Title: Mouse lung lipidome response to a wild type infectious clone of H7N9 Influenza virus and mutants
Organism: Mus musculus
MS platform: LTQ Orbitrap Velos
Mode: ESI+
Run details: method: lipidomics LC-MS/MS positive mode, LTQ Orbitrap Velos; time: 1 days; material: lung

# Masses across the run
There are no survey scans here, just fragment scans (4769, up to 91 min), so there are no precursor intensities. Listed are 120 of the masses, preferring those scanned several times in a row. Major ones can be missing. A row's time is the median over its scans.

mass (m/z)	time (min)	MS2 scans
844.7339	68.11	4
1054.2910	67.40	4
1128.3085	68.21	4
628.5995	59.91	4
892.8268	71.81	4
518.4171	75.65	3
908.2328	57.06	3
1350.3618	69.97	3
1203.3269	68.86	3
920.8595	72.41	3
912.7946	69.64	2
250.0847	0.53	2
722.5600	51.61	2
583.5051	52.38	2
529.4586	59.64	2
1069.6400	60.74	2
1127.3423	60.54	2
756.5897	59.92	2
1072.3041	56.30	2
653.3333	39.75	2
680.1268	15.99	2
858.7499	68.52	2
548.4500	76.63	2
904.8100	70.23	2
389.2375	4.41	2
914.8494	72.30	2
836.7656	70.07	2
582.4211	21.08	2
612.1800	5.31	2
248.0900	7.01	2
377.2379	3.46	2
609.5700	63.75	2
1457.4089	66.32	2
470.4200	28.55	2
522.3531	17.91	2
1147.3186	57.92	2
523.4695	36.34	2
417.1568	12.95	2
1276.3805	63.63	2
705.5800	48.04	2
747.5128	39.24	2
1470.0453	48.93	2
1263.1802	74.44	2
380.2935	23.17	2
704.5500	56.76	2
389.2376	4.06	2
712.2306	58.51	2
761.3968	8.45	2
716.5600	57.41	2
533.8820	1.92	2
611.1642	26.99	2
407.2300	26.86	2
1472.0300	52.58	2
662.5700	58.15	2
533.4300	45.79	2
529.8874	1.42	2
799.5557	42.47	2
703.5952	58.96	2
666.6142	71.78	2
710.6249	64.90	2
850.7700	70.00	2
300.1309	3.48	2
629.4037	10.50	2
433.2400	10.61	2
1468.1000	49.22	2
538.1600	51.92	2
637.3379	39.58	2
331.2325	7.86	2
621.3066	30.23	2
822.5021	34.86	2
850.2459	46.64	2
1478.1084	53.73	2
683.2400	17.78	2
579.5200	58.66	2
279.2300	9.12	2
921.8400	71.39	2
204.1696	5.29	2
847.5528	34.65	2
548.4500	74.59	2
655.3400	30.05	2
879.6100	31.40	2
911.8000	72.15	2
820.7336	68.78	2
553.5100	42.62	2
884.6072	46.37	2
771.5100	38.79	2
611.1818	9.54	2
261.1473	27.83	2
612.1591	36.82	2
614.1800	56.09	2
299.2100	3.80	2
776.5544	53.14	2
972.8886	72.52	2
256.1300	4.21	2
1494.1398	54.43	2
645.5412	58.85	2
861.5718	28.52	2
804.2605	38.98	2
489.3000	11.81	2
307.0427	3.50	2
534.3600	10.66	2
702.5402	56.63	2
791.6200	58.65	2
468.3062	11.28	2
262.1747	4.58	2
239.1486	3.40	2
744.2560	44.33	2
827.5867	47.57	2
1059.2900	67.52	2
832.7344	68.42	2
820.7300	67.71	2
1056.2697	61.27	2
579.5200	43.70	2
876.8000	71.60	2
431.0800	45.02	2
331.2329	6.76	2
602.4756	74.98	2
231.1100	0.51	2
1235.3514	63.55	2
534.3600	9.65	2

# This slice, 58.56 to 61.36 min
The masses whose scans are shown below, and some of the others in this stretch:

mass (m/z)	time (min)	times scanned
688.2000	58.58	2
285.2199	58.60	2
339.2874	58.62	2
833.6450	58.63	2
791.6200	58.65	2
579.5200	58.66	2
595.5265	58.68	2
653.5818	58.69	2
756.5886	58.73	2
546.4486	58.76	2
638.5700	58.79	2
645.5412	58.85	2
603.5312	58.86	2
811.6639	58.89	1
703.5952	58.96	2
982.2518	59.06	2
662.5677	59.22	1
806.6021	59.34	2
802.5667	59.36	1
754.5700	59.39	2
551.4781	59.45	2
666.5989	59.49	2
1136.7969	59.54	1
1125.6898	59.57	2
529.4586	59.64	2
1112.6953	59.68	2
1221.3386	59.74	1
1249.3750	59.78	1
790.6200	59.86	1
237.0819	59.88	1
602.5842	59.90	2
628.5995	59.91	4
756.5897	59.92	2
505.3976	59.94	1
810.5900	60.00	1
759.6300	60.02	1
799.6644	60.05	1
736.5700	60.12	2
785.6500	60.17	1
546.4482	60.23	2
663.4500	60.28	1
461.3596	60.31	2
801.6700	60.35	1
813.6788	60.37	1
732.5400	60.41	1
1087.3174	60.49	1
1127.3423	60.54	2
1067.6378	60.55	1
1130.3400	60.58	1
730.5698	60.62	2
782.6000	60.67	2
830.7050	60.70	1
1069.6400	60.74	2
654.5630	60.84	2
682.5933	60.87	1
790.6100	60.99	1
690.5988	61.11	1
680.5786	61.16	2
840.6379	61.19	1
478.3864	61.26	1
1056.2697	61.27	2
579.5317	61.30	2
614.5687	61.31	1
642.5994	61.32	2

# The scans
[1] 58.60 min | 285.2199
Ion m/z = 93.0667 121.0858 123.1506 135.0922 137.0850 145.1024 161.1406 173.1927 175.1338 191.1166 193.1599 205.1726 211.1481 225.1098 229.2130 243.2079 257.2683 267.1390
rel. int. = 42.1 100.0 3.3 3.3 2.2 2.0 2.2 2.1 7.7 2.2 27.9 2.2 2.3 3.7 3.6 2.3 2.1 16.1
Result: Ion formula C20H29O+; adduct and structure open. This scan alone may not settle the call. Some main peaks are unassigned, so the spectrum may be mixed.

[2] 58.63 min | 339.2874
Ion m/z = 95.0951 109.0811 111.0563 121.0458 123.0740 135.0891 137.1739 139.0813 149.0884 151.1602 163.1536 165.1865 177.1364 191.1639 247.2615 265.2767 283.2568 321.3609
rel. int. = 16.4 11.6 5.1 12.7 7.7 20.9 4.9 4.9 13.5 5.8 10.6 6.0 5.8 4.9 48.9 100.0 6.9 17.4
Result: Ion formula C21H39O3+; adduct and structure open. This scan alone may not settle the call. Some main peaks are unassigned, so the spectrum may be mixed.

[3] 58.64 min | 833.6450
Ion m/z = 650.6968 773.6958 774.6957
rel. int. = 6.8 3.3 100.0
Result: Ion formula C47H91N2NaO6P+; adduct and structure open. This scan alone may not settle the call. Some main peaks are unassigned, so the spectrum may be mixed.

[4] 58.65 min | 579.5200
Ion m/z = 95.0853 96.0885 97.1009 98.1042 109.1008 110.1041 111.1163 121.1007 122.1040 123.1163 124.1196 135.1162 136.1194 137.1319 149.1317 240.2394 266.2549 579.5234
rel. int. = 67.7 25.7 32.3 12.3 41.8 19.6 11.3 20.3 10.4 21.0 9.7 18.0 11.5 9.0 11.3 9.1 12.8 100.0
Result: By mass alone: 149.1317 C11H17+, 137.1319 C10H17+, 135.1162 C10H15+, 123.1163 C9H15+, 121.1007 C9H13+, 111.1163 C8H15+, 109.1008 C8H13+, 97.1009 C7H13+, 95.0853 C7H11+. No formula scored well. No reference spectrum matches.

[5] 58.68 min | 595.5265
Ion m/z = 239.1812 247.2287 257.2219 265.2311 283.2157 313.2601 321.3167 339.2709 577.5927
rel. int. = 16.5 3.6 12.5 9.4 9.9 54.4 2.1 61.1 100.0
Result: Ion formula C37H71O5+; adduct and structure open. This scan alone may not settle the call. Some main peaks are unassigned, so the spectrum may be mixed.

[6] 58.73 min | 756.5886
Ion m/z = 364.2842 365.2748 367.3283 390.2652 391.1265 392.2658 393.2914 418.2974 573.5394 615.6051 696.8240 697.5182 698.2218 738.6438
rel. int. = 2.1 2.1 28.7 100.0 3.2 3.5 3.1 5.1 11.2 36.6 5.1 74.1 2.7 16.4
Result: Ion formula C43H83NO7P+; adduct and structure open. Estimated probability 0.97. Likely class: Glycerophospholipids. This scan alone may not settle the call.
Peak assignments: m/z 573.5394 C42H69+ | m/z 615.6051 C42H79O2+

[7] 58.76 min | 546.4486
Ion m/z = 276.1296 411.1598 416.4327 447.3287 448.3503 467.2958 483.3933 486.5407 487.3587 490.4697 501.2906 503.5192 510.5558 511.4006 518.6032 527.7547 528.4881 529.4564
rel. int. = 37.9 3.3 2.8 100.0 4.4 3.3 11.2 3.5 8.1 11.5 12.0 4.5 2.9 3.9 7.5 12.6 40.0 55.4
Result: Ion formula C34H60NO4+; adduct and structure open. This scan alone may not settle the call.

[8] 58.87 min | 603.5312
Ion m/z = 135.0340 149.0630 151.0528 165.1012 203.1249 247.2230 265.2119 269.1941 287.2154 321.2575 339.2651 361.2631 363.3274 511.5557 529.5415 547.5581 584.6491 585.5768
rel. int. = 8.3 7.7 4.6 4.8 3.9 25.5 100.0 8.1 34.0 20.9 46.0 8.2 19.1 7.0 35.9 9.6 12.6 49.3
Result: Ion formula probably C39H71O4+. This scan alone may not settle the call. Some main peaks are unassigned, so the spectrum may be mixed.

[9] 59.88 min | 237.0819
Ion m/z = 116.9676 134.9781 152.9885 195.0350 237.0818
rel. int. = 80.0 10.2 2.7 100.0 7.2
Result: Likely inorganic or metal-containing ion. Estimated probability 0.93.

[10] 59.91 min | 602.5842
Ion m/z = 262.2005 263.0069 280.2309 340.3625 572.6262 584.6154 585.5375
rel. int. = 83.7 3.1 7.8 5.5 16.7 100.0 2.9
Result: Ion formula C40H76NO2+; adduct and structure open. This scan alone may not settle the call. Some main peaks are unassigned, so the spectrum may be mixed.

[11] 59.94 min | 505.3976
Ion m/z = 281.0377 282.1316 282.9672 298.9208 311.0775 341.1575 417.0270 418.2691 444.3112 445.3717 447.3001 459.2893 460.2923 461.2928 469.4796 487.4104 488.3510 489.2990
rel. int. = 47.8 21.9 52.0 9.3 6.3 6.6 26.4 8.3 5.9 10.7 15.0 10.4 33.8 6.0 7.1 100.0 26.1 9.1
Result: Likely siloxane background ion. This scan alone may not settle the call. Estimated probability 0.93.

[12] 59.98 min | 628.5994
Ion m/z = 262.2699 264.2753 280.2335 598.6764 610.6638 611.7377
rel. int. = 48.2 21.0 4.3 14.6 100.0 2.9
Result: Ion formula C42H78NO2+; adduct and structure open. This scan alone may not settle the call. Some main peaks are unassigned, so the spectrum may be mixed.

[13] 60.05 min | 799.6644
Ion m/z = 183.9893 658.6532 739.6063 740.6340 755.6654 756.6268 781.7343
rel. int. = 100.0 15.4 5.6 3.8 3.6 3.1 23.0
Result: Ion formula probably C46H92N2O6P+. This scan alone may not settle the call.

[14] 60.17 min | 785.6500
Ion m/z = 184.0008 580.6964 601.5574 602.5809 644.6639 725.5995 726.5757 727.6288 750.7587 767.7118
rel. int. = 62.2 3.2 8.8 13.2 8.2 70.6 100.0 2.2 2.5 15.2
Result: Ion formula probably C45H90N2O6P+. Estimated probability 0.76.
Peak assignments: m/z 184.0008 C3H7NO6P+ | m/z 726.5757 C42H81NO6P+ loss of C3H9N

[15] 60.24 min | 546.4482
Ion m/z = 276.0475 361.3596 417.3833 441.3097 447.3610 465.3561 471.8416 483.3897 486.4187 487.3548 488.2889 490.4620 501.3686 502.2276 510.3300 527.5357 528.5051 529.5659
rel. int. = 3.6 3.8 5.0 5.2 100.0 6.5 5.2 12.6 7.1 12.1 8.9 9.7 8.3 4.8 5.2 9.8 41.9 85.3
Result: Ion formula probably C34H60NO4+.

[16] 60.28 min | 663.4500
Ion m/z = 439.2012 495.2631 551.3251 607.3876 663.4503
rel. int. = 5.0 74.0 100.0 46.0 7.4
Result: [M+H]+ of C42H63O4P, probably Tris(2,4-di-tert-butylphenyl)phosphate, CC(C)(C)c1ccc(OP(=O)(Oc2ccc(C(C)(C)C)cc2C(C)(C)C)Oc2ccc(C(C)(C)C)cc2C(C)(C)C)c(C(C)(C)C)c1. Estimated probability 0.80. Likely class: Organic phosphoric acids and derivatives.
Peak assignments: m/z 439.2012 C26H32O4P+ | m/z 495.2631 C30H40O4P+ | m/z 551.3251 C34H48O4P+ | m/z 607.3876 C38H56O4P+ loss of C4H8 | m/z 663.4503 C42H64O4P+ (precursor)
Chance of each structure for C42H63O4P [M+H]+: Tris(2,4-di-tert-butylphenyl)phosphate, CC(C)(C)c1ccc(OP(=O)(Oc2ccc(C(C)(C)C)cc2C(C)(C)C)Oc2ccc(C(C)(C)C)cc2C(C)(C)C)c(C(C)(C)C)c1: 0.80 | tris(3,5-ditert-butylphenyl) phosphate, CC(C)(C)c1cc(OP(=O)(Oc2cc(C(C)(C)C)cc(C(C)(C)C)c2)Oc2cc(C(C)(C)C)cc(C(C)(C)C)c2)cc(C(C)(C)C)c1: 0.04 | not listed: 0.16

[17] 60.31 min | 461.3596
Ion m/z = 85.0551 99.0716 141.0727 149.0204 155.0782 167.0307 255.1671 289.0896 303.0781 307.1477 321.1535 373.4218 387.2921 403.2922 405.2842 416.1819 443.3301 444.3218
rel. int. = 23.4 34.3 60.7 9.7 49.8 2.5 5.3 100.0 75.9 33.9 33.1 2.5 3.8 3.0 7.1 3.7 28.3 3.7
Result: Ion formula C29H49O4+; adduct and structure open. This scan alone may not settle the call. Some main peaks are unassigned, so the spectrum may be mixed.

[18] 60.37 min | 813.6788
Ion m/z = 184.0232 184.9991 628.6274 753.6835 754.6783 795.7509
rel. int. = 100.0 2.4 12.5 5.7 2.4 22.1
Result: Ion formula C47H94N2O6P+; adduct and structure open. This ion alone may not settle the call.

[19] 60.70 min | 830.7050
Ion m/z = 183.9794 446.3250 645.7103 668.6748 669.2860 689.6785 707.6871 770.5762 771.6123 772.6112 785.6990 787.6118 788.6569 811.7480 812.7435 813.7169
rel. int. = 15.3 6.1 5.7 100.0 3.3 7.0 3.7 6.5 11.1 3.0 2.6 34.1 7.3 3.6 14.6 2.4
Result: Probably SM 42:2;O2, C47H93N2O6P, as [M+NH4]+. This ion alone may not settle the call. Estimated probability 0.76.

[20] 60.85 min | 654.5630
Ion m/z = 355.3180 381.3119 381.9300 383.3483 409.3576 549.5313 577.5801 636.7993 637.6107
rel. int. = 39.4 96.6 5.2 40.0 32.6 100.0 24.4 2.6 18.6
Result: Ion formula C39H76NO6+; adduct and structure open. This scan alone may not settle the call.

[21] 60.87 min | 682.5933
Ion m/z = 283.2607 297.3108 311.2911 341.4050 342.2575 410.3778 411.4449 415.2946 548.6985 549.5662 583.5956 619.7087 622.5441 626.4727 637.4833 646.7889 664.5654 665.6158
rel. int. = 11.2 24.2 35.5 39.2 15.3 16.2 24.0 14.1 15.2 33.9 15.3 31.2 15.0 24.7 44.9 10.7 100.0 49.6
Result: Ion formula probably C41H80NO6+.

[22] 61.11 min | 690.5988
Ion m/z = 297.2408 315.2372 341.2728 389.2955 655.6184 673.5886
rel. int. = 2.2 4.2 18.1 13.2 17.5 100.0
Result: Ion formula probably C43H80NO5+. Some main peaks are unassigned, so the spectrum may be mixed.

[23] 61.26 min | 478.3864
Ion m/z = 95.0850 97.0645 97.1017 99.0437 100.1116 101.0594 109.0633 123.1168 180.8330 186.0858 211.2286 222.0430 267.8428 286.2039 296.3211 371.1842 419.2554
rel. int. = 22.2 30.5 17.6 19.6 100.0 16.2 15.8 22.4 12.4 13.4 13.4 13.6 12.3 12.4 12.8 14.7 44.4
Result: Ion formula probably C29H52NO4+. Estimated probability 0.66.
Peak assignments: m/z 95.0850 C7H11+ | m/z 97.0645 C6H9O+ | m/z 97.1017 C7H13+ | m/z 99.0437 C5H7O2+ | m/z 100.1116 C6H14N+ | m/z 101.0594 C5H9O2+ | m/z 123.1168 C9H15+

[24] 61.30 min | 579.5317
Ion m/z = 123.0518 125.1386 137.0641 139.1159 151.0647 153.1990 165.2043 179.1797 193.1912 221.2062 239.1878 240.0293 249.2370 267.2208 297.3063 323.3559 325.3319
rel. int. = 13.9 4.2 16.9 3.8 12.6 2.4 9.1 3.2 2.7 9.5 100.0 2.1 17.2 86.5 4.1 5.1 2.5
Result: Ion formula C37H71O4+; adduct and structure open. This scan alone may not settle the call.

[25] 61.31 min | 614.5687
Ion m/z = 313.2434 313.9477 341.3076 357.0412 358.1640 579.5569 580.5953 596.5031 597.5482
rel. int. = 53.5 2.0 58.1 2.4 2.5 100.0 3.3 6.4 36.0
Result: Ion formula probably C37H76NO5+.

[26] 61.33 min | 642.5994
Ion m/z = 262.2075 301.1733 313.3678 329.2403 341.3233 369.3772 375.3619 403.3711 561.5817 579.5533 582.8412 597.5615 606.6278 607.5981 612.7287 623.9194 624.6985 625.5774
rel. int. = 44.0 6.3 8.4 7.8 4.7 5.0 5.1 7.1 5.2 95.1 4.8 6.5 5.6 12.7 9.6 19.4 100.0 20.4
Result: Ion formula probably C39H80NO5+.

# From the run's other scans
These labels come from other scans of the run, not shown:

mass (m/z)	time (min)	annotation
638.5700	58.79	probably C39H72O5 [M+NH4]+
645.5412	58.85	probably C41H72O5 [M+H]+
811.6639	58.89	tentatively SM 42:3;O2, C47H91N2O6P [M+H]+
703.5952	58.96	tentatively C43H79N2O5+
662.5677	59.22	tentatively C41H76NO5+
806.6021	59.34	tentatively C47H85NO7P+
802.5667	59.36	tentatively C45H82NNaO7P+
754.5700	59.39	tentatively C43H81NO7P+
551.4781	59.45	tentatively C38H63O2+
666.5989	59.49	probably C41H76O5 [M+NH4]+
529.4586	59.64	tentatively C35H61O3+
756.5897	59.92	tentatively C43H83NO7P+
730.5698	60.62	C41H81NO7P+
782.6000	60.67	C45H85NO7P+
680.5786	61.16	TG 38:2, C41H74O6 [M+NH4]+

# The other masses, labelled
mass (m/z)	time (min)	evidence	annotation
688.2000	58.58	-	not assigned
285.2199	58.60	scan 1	probably C20H29O+ (the spectrum may be mixed)
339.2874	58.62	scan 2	probably C21H39O3+ (the spectrum may be mixed)
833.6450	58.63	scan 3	probably C47H91N2NaO6P+ (the spectrum may be mixed)
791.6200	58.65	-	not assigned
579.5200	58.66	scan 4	not assigned
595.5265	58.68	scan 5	probably C37H71O5+ (the spectrum may be mixed)
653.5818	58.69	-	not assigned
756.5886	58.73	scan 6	probably C43H83NO7P+
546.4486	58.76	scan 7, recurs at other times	probably C34H60NO4+ (perhaps background, or a peak's tail)
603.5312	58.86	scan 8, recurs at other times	tentatively C39H71O4+ (the spectrum may be mixed) (perhaps background, or a peak's tail)
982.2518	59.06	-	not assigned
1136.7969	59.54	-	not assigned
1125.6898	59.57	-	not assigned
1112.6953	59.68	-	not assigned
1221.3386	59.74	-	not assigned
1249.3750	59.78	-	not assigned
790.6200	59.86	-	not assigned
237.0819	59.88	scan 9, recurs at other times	probably an inorganic or metal-containing ion (perhaps background, or a peak's tail)
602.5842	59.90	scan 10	probably C40H76NO2+ (the spectrum may be mixed)
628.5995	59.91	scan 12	probably C42H78NO2+ (the spectrum may be mixed)
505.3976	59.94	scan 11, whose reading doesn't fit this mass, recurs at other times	not assigned (perhaps background, or a peak's tail)
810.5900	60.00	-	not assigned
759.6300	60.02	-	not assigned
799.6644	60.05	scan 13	tentatively C46H92N2O6P+
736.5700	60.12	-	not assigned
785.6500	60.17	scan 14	tentatively C45H90N2O6P+
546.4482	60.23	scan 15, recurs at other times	tentatively C34H60NO4+ (perhaps background, or a peak's tail)
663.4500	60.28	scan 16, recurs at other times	likely Tris(2,4-di-tert-butylphenyl)phosphate, C42H63O4P [M+H]+, usually a lab contaminant (perhaps background, or a peak's tail)
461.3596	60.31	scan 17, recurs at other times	probably C29H49O4+ (the spectrum may be mixed) (perhaps background, or a peak's tail)
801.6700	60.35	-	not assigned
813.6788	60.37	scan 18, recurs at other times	probably C47H94N2O6P+ (perhaps background, or a peak's tail)
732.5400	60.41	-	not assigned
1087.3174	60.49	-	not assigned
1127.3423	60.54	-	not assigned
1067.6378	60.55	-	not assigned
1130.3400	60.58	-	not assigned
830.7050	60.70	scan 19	likely SM 42:2;O2, C47H93N2O6P [M+NH4]+
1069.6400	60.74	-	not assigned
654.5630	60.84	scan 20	probably C39H76NO6+
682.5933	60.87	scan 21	tentatively C41H80NO6+
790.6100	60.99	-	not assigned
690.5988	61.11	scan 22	tentatively C43H80NO5+ (the spectrum may be mixed)
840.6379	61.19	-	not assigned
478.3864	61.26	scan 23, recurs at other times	tentatively C29H52NO4+ (perhaps background, or a peak's tail)
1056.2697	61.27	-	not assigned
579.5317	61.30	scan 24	probably C37H71O4+
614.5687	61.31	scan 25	tentatively C37H76NO5+
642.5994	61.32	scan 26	tentatively C39H80NO5+